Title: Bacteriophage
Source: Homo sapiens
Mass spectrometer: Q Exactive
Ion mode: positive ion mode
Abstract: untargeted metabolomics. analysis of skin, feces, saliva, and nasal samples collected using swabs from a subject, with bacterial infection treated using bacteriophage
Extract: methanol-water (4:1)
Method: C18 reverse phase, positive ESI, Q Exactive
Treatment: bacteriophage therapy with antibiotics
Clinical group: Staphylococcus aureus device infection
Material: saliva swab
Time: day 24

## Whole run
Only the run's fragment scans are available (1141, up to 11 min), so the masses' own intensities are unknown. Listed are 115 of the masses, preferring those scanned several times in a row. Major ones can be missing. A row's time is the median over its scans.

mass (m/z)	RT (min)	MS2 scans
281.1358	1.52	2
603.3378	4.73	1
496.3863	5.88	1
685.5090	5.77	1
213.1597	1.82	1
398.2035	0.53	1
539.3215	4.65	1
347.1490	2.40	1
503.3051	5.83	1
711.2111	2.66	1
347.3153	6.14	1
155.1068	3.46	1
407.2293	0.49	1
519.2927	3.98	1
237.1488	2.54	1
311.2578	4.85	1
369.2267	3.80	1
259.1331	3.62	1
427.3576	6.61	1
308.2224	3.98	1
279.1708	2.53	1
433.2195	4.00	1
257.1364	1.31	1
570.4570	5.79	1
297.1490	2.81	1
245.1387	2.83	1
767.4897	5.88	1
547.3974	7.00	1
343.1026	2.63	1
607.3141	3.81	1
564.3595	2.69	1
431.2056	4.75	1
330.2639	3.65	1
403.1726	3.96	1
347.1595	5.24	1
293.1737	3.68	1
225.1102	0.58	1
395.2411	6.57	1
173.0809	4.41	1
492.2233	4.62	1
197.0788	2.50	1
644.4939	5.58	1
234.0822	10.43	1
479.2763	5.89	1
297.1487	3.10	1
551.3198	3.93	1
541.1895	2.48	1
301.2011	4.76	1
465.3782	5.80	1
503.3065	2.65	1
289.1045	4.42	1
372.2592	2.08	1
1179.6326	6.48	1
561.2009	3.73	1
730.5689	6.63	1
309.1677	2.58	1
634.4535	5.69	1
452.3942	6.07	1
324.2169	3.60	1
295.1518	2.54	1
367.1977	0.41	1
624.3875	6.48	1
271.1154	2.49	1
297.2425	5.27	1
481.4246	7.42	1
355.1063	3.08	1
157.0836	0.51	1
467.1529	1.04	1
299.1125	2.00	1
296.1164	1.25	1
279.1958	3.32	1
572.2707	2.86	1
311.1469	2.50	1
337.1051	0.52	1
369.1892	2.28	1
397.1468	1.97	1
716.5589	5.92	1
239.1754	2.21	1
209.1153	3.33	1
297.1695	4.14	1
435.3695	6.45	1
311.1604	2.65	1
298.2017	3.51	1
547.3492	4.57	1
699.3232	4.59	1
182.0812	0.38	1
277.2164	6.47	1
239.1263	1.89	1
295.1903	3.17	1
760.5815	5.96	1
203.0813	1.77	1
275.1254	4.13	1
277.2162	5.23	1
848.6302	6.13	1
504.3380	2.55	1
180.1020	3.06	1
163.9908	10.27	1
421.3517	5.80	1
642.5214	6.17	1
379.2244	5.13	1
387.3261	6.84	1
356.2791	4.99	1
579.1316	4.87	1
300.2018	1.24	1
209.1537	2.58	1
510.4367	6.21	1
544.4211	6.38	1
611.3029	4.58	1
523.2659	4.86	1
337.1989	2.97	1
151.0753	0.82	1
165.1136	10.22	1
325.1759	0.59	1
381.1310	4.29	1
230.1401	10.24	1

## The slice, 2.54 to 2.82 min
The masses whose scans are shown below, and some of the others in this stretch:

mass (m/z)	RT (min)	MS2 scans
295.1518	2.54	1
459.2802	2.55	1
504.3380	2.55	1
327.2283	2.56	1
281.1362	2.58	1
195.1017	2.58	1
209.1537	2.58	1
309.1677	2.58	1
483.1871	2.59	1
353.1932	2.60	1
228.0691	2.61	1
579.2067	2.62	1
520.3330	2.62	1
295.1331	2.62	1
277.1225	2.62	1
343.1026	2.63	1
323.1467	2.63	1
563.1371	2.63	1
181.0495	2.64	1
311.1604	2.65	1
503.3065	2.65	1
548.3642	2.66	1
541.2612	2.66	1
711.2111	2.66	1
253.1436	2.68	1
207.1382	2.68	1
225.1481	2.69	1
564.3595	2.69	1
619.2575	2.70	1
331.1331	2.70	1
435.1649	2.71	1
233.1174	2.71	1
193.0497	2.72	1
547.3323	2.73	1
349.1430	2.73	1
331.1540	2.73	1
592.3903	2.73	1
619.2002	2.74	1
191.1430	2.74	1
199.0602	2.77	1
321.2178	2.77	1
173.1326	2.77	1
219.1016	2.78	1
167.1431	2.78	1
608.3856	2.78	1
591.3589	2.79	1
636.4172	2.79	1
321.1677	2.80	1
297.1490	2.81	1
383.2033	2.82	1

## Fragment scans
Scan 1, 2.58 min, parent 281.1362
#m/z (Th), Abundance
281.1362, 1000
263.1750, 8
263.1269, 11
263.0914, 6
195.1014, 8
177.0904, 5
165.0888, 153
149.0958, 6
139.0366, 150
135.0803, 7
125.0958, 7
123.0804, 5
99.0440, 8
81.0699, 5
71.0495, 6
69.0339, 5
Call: C13H22NaO5+; most likely C13H22O5 as [M+Na]+. No structure assigned.
Peaks: 281.1362 = C13H22NaO5+ (precursor) | 195.1014 = C11H15O3+ | 165.0888 = C8H14NaO2+ | 139.0366 = C5H8NaO3+ | 135.0803 = C9H11O+ | 125.0958 = C8H13O+ | 99.0440 = C5H7O2+

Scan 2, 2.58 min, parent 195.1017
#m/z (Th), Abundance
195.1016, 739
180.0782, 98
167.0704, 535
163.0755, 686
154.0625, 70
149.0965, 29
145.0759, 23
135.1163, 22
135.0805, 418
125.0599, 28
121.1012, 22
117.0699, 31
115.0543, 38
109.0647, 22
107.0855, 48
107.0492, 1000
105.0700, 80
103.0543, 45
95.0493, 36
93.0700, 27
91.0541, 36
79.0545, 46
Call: Composition C11H15O3+; not identified further.
Possible structures for C11H14O3 [M+H]+ (probability): 2,6-Dimethoxy-4-(1-propenyl)phenol, CC=Cc1cc(OC)c(O)c(OC)c1: 0.16 | not listed: 0.84
Peaks: 195.1016 = C11H15O3+ (precursor) | 167.0704 = C9H11O3+ | 163.0755 = C10H11O2+ | 135.0805 = C9H11O+ | 107.0855 = C8H11+ | 107.0492 = C7H7O+ | 105.0700 = C8H9+ | 103.0543 = C8H7+ | 79.0545 = C6H7+

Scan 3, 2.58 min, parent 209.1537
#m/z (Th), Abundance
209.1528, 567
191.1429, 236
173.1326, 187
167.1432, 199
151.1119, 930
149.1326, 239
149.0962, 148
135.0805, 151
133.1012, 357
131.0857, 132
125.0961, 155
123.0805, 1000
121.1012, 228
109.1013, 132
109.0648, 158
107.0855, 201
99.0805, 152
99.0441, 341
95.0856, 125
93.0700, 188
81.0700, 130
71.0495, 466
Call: Composition C13H21O2+; not identified further.
Peaks: 209.1528 = C13H21O2+ (precursor) | 191.1429 = C13H19O+ | 173.1326 = C13H17+ | 167.1432 = C11H19O+ | 151.1119 = C10H15O+ | 149.1326 = C11H17+ | 149.0962 = C10H13O+ | 135.0805 = C9H11O+ | 133.1012 = C10H13+ | 131.0857 = C10H11+ | 125.0961 = C8H13O+ | 123.0805 = C8H11O+ | 121.1012 = C9H13+ | 109.1013 = C8H13+ | 109.0648 = C7H9O+ | 107.0855 = C8H11+ | 99.0805 = C6H11O+ | 99.0441 = C5H7O2+ | 95.0856 = C7H11+ | 93.0700 = C7H9+ | 81.0700 = C6H9+ | 71.0495 = C4H7O+

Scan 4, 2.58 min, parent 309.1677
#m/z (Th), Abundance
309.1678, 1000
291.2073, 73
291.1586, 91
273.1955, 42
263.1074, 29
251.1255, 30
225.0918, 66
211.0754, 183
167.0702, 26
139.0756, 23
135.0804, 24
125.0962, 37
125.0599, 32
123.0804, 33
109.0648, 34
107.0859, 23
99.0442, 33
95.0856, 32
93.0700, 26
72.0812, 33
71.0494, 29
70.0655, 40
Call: Small ions: 135.0804 C9H11O+, 125.0962 C8H13O+, 125.0599 C7H9O2+, 123.0804 C8H11O+, 109.0648 C7H9O+, 107.0859 C8H11+, 99.0442 C5H7O2+, 95.0856 C7H11+, 93.0700 C7H9+, 72.0812 C4H10N+, 71.0494 C4H7O+, 70.0655 C4H8N+. Commonly read as 70.0655 (proline immonium), though other structures fit.

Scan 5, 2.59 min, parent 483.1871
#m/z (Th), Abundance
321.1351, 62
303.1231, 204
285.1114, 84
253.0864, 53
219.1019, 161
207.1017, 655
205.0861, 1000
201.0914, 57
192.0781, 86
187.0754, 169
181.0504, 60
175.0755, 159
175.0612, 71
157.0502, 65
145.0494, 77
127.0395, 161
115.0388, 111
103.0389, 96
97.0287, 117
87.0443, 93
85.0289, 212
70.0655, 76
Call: Mass differences fit C6H12O6 to 303.1231. Small ions: 127.0395 C6H7O3+, 115.0388 C5H7O3+, 103.0389 C4H7O3+, 97.0287 C5H5O2+, 87.0443 C4H7O2+, 85.0289 C4H5O2+, 70.0655 C4H8N+. Tentative formulas, best first: C24H27N4O7+, score 0.14.

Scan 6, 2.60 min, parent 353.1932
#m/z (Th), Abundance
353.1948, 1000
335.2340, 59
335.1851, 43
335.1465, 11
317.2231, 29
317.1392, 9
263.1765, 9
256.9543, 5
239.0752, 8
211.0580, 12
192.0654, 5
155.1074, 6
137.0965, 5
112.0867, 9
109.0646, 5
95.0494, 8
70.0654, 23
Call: Small ions: 155.1074 C9H15O2+, 137.0965 C9H13O+, 112.0867 C5H10N3+, 109.0646 C7H9O+, 95.0494 C6H7O+, 70.0654 C4H8N+. Commonly read as 70.0654 (proline immonium), though other structures fit.

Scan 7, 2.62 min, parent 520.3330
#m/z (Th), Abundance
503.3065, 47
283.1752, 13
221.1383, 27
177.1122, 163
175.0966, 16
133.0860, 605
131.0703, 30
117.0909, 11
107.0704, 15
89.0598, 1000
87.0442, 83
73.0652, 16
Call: Level 2: undecaethylene glycol | C22H46O12 | [M+NH4]+ | O(CCOCCO)CCOCCOCCOCCOCCOCCOCCOCCOCCO A positional isomer or stereoisomer could give the same spectrum.
Peaks: 503.3065 = C22H47O12+ | 221.1383 = C10H21O5+ | 177.1122 = C8H17O4+ | 175.0966 = C8H15O4+ | 133.0860 = C6H13O3+ | 131.0703 = C6H11O3+ | 89.0598 = C4H9O2+ | 87.0442 = C4H7O2+ | 73.0652 = C4H9O+

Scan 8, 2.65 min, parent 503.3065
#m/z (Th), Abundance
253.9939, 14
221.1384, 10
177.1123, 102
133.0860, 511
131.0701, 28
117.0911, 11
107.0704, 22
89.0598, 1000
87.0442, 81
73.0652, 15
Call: Comes out with scan 7, and together they fit one molecule, C22H46O12, as [M+NH4]+ there and [M+H]+ here. Neutral formula C22H46O12 ([M+H]+); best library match undecaethylene glycol, SMILES C(COCCOCCOCCO)OCCOCCOCCOCCOCCOCCOCCO. Regioisomers cannot be ruled out by MS2.
Peaks: 221.1384 = C10H21O5+ | 177.1123 = C8H17O4+ | 133.0860 = C6H13O3+ | 131.0701 = C6H11O3+ | 117.0911 = C6H13O2+ | 107.0704 = C4H11O3+ | 89.0598 = C4H9O2+ | 87.0442 = C4H7O2+

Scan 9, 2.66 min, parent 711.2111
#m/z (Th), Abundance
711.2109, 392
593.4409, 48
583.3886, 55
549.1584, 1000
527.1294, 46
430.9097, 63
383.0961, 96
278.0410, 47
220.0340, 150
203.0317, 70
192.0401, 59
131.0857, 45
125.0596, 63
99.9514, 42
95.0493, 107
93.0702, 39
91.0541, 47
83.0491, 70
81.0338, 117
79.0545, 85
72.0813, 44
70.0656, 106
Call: Mass differences fit C6H10O5 to 549.1584. Small ions: 125.0596 C7H9O2+, 95.0493 C6H7O+, 83.0491 C5H7O+, 81.0338 C5H5O+, 79.0545 C6H7+, 70.0656 C4H8N+.

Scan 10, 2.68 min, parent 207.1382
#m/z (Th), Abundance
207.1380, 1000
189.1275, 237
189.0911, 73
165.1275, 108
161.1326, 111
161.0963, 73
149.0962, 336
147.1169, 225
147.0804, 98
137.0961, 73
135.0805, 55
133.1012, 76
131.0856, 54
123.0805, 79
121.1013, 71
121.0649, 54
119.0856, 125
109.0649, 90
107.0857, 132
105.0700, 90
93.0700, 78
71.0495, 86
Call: Composition C13H19O2+; not identified further.
Peaks: 207.1380 = C13H19O2+ (precursor) | 189.1275 = C13H17O+ | 165.1275 = C11H17O+ | 161.1326 = C12H17+ | 161.0963 = C11H13O+ | 149.0962 = C10H13O+ | 147.1169 = C11H15+ | 147.0804 = C10H11O+ | 137.0961 = C9H13O+ | 135.0805 = C9H11O+ | 133.1012 = C10H13+ | 131.0856 = C10H11+ | 123.0805 = C8H11O+ | 121.1013 = C9H13+ | 121.0649 = C8H9O+ | 119.0856 = C9H11+ | 109.0649 = C7H9O+ | 107.0857 = C8H11+ | 105.0700 = C8H9+ | 93.0700 = C7H9+ | 71.0495 = C4H7O+

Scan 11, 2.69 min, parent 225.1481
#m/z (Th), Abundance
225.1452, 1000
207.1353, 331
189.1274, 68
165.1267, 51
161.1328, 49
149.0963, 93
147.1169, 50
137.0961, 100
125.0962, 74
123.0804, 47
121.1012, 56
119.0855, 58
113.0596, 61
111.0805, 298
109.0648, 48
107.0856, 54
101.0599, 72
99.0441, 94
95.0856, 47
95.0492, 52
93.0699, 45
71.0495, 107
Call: Mass differences fit 2 H2O to 189.1274, C2H4O2 to 165.1267, CH2O2 + H2O to 161.1328. Small ions: 161.1328 C12H17+, 149.0963 C10H13O+, 147.1169 C11H15+, 137.0961 C9H13O+, 125.0962 C8H13O+, 123.0804 C8H11O+, 121.1012 C9H13+, 119.0855 C9H11+, 113.0596 C6H9O2+, 111.0805 C7H11O+, 109.0648 C7H9O+, 107.0856 C8H11+, 101.0599 C5H9O2+, 99.0441 C5H7O2+, 95.0856 C7H11+, 95.0492 C6H7O+, 93.0699 C7H9+, 71.0495 C4H7O+.

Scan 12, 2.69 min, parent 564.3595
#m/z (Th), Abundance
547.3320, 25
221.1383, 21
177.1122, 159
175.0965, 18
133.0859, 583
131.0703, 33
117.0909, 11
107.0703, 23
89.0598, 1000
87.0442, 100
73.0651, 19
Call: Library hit: dodecaethylene glycol; C24H50O13; [M+NH4]+; OCCOCCOCCOCCOCCOCCOCCOCCOCCOCCOCCOCCO.
Peaks: 547.3320 = C24H51O13+ | 221.1383 = C10H21O5+ | 177.1122 = C8H17O4+ | 175.0965 = C8H15O4+ | 133.0859 = C6H13O3+ | 131.0703 = C6H11O3+ | 117.0909 = C6H13O2+ | 89.0598 = C4H9O2+ | 87.0442 = C4H7O2+ | 73.0651 = C4H9O+

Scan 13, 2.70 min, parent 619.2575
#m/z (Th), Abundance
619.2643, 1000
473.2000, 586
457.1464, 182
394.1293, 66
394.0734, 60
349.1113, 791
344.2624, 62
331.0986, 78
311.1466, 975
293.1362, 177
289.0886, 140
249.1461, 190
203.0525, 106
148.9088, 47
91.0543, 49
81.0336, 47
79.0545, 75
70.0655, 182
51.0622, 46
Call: Mass differences fit C6H10O4 to 473.2000. Small ions: 91.0543 C7H7+, 79.0545 C6H7+, 70.0655 C4H8N+. Commonly read as 70.0655 (proline immonium), though other structures fit.

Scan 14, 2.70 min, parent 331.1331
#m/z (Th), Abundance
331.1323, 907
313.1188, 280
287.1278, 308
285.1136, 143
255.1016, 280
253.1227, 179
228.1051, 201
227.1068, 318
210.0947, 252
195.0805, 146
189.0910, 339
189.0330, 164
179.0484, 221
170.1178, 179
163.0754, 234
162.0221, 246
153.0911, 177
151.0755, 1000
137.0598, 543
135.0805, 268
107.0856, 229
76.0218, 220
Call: Best ion formula, uncertain: C14H23N2O5S+. This ion alone may not settle the call.
Peaks: 331.1323 = C14H23N2O5S+ (precursor) | 255.1016 = C8H19N2O5S+ | 228.1051 = C11H18NO2S+ | 227.1068 = C7H19N2O4S+ | 210.0947 = C11H16NOS+ | 195.0805 = C6H15N2O3S+ | 189.0910 = C12H13O2+ | 189.0330 = C6H9N2O3S+ | 170.1178 = C9H16NO2+ | 163.0754 = C10H11O2+ | 162.0221 = C5H8NO3S+ | 153.0911 = C9H13O2+ | 151.0755 = C9H11O2+ | 137.0598 = C8H9O2+ | 135.0805 = C9H11O+ | 107.0856 = C8H11+ | 76.0218 = C2H6NS+

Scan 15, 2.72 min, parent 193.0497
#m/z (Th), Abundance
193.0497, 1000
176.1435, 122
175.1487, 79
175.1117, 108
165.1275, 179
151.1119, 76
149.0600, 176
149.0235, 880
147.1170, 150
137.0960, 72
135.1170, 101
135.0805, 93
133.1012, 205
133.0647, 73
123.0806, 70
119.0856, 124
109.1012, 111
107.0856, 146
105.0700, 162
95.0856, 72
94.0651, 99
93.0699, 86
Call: Best ion formula, uncertain: C10H9O4+. This spectrum alone may not be enough to confirm it.

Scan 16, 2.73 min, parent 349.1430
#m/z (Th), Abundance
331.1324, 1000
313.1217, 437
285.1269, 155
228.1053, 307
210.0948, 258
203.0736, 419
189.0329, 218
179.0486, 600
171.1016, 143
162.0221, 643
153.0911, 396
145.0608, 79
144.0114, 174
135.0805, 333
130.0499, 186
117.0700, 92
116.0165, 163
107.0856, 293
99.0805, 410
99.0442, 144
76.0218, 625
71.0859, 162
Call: C14H25N2O6S+; most likely C14H24N2O6S as [M+H]+. No structure assigned. Class: Carboxylic acids and derivatives.
Possible structures for C14H24N2O6S [M+H]+ (probability): CCCCCC(=O)C(CC(=O)O)SCC(N)C(=O)NCC(=O)O (in silico): 0.10 | not listed: 0.90
Peaks: 331.1324 = C14H23N2O5S+ | 313.1217 = C14H21N2O4S+ | 285.1269 = C13H21N2O3S+ | 228.1053 = C11H18NO2S+ | 210.0948 = C11H16NOS+ | 203.0736 = C9H15O3S+ | 171.1016 = C9H15O3+ | 162.0221 = C5H8NO3S+ | 153.0911 = C9H13O2+ | 145.0608 = C5H9N2O3+ | 144.0114 = C5H6NO2S+ | 135.0805 = C9H11O+ | 130.0499 = C5H8NO3+ | 117.0700 = C9H9+ | 116.0165 = C4H6NOS+ | 107.0856 = C8H11+ | 99.0805 = C6H11O+ | 99.0442 = C5H7O2+ | 76.0218 = C2H6NS+ | 71.0859 = C5H11+

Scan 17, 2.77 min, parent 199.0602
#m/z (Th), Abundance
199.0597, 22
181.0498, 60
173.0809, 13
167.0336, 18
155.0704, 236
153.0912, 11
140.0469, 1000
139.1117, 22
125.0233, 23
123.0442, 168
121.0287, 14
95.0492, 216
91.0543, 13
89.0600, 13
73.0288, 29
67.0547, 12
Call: Level 2: Syringic acid | C9H10O5 | [M+H]+ | COc1cc(C(=O)O)cc(OC)c1O.
Peaks: 199.0597 = C9H11O5+ (precursor) | 181.0498 = C9H9O4+ | 167.0336 = C8H7O4+ | 155.0704 = C8H11O3+ | 140.0469 = C7H8O3+• | 125.0233 = C6H5O3+ | 123.0442 = C7H7O2+ | 121.0287 = C7H5O2+ | 95.0492 = C6H7O+ | 67.0547 = C5H7+

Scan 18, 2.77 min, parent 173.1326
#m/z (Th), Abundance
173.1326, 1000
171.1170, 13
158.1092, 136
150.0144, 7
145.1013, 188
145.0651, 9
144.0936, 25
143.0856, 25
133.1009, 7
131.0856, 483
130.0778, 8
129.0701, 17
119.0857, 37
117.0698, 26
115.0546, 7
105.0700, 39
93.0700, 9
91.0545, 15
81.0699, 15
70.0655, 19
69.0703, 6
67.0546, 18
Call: Composition C13H17+; not identified further.
Peaks: 173.1326 = C13H17+ (precursor) | 158.1092 = C12H14+• | 145.1013 = C11H13+ | 143.0856 = C11H11+ | 131.0856 = C10H11+ | 119.0857 = C9H11+ | 117.0698 = C9H9+ | 105.0700 = C8H9+

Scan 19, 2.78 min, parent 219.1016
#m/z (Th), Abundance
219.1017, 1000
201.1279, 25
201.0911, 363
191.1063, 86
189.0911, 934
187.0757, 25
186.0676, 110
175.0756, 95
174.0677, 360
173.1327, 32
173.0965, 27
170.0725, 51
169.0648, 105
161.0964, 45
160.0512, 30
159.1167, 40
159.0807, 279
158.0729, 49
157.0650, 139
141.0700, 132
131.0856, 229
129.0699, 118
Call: Composition C13H15O3+; not identified further.
Peaks: 219.1017 = C13H15O3+ (precursor) | 201.0911 = C13H13O2+ | 191.1063 = C12H15O2+ | 189.0911 = C12H13O2+ | 186.0676 = C12H10O2+• | 175.0756 = C11H11O2+ | 174.0677 = C11H10O2+• | 169.0648 = C12H9O+ | 161.0964 = C11H13O+ | 159.0807 = C11H11O+ | 157.0650 = C11H9O+ | 141.0700 = C11H9+ | 131.0856 = C10H11+ | 129.0699 = C10H9+

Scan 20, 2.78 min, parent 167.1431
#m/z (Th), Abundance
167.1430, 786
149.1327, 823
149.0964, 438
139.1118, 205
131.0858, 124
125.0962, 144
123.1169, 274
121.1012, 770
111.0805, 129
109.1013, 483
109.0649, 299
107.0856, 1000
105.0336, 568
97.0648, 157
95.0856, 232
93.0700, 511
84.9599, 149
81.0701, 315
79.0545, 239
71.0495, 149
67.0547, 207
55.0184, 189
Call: Composition C11H19O+; not identified further.
Peaks: 167.1430 = C11H19O+ (precursor) | 149.1327 = C11H17+ | 139.1118 = C9H15O+ | 125.0962 = C8H13O+ | 123.1169 = C9H15+ | 121.1012 = C9H13+ | 111.0805 = C7H11O+ | 109.1013 = C8H13+ | 109.0649 = C7H9O+ | 107.0856 = C8H11+ | 97.0648 = C6H9O+ | 95.0856 = C7H11+ | 93.0700 = C7H9+ | 81.0701 = C6H9+ | 79.0545 = C6H7+ | 71.0495 = C4H7O+ | 67.0547 = C5H7+ | 55.0184 = C3H3O+

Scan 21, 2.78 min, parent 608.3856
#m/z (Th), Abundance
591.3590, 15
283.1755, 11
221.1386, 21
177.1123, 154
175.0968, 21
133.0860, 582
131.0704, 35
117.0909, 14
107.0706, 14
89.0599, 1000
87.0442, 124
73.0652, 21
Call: Tentative: HO-PEG13-OH (C26H54O14, [M+NH4]+), C(CO)OCCOCCOCCOCCOCCOCCOCCOCCOCCOCCOCCOCCO, or a close isomer.
Peaks: 221.1386 = C10H21O5+ | 177.1123 = C8H17O4+ | 133.0860 = C6H13O3+ | 117.0909 = C6H13O2+ | 89.0599 = C4H9O2+ | 87.0442 = C4H7O2+ | 73.0652 = C4H9O+

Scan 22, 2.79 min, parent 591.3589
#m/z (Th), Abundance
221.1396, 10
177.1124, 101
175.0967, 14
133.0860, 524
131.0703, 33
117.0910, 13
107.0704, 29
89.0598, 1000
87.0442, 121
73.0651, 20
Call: Elutes with scan 21, and the two masses fit one molecule, C26H54O14, as [M+NH4]+ there and [M+H]+ here. Putatively HO-PEG13-OH (C26H54O14, [M+H]+): OCCOCCOCCOCCOCCOCCOCCOCCOCCOCCOCCOCCOCCO.
Peaks: 177.1124 = C8H17O4+ | 175.0967 = C8H15O4+ | 133.0860 = C6H13O3+ | 131.0703 = C6H11O3+ | 117.0910 = C6H13O2+ | 89.0598 = C4H9O2+ | 87.0442 = C4H7O2+

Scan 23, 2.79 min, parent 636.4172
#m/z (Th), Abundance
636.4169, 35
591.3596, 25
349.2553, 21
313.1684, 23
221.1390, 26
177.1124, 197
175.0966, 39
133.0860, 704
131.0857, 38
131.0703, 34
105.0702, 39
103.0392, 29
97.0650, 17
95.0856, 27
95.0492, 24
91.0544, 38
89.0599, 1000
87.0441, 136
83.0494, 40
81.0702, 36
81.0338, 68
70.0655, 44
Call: C28H62NO14+; most likely C28H58O14 as [M+NH4]+. No structure assigned.
Possible structures for C28H58O14 [M+NH4]+ (probability): CCOCCOCCOCCOCCOCCOCCOCCOCCOCCOCCOCCOCCOCCO: 0.19 | OCCOCCOCCOCCOCCOCCOCCCCOCCOCCOCCOCCOCCOCCO (in silico): 0.13 | not listed: 0.68
Peaks: 636.4169 = C28H62NO14+ (precursor) | 177.1124 = C8H17O4+ | 133.0860 = C6H13O3+ | 89.0599 = C4H9O2+ | 87.0441 = C4H7O2+ | 83.0494 = C5H7O+ | 81.0338 = C5H5O+

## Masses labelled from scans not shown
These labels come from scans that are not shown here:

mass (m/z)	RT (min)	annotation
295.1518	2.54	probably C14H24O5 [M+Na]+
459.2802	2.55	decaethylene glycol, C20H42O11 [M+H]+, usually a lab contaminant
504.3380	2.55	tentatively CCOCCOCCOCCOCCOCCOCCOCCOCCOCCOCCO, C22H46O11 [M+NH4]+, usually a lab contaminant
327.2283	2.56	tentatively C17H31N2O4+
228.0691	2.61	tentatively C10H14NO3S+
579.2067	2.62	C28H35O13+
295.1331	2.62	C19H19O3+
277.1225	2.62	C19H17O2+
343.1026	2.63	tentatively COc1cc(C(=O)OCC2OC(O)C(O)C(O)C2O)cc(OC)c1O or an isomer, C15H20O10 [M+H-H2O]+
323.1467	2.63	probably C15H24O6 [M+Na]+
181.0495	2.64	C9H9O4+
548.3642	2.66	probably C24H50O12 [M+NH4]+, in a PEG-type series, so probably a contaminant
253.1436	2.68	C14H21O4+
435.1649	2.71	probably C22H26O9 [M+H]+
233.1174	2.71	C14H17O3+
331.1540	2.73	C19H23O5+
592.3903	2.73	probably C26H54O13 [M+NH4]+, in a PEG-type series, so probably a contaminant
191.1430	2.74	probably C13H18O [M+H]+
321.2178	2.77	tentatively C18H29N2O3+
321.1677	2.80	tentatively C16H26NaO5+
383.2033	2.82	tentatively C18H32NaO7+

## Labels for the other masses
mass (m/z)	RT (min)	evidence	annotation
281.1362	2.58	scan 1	probably C13H22O5 [M+Na]+
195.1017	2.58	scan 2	C11H15O3+
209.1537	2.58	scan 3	C13H21O2+
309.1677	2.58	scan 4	unlabelled
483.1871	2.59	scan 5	unlabelled
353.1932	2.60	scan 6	unlabelled
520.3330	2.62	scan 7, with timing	probably [M+NH4]+ of the molecule that gives 503.3065 (putatively undecaethylene glycol), usually a lab contaminant
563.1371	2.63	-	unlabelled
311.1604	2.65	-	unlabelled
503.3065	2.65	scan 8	putatively undecaethylene glycol, C22H46O12 [M+H]+, usually a lab contaminant
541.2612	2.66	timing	probably [M+K]+ of the molecule that gives 503.3065 (putatively undecaethylene glycol), usually a lab contaminant
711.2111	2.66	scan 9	unlabelled
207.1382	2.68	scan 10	C13H19O2+
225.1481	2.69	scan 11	unlabelled
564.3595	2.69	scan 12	putatively dodecaethylene glycol, C24H50O13 [M+NH4]+, usually a lab contaminant
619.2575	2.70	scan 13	unlabelled
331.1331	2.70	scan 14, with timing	probably [M+H-H2O]+ of the molecule that gives 349.1430 (C14H24N2O6S)
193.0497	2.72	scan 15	tentatively C10H9O4+
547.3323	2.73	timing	probably [M+H]+ of the molecule that gives 564.3595 (putatively dodecaethylene glycol), usually a lab contaminant
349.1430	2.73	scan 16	probably C14H24N2O6S [M+H]+
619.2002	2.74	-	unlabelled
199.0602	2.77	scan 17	putatively Syringic acid, C9H10O5 [M+H]+
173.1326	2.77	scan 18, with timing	probably [M+H-H2O]+ of the molecule that gives 191.1430 (C13H18O)
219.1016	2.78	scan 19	C13H15O3+
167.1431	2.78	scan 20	C11H19O+
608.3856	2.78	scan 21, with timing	probably [M+NH4]+ of the molecule that gives 591.3589 (putatively HO-PEG13-OH), usually a lab contaminant
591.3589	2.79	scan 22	putatively HO-PEG13-OH, C26H54O14 [M+H]+, usually a lab contaminant
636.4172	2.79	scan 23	probably C28H58O14 [M+NH4]+, in a PEG-type series, so probably a contaminant
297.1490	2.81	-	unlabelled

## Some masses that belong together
- At 2.65 min, 3 masses probably come from one molecule, putatively undecaethylene glycol (C22H46O12), usually a lab contaminant: 503.3065 [M+H]+, 520.3330 [M+NH4]+ and 541.2612 [M+K]+.
- At 2.69 min, 2 masses probably come from one molecule, putatively dodecaethylene glycol (C24H50O13), usually a lab contaminant: 564.3595 [M+NH4]+ and 547.3323 [M+H]+.
- At 2.73 min, 2 masses probably come from one molecule, C14H24N2O6S: 349.1430 [M+H]+ and 331.1331 [M+H-H2O]+.
- At 2.74 min, 2 masses probably come from one molecule, C13H18O: 191.1430 [M+H]+ and 173.1326 [M+H-H2O]+.
- At 2.79 min, 2 masses probably come from one molecule, putatively HO-PEG13-OH (C26H54O14), usually a lab contaminant: 591.3589 [M+H]+ and 608.3856 [M+NH4]+.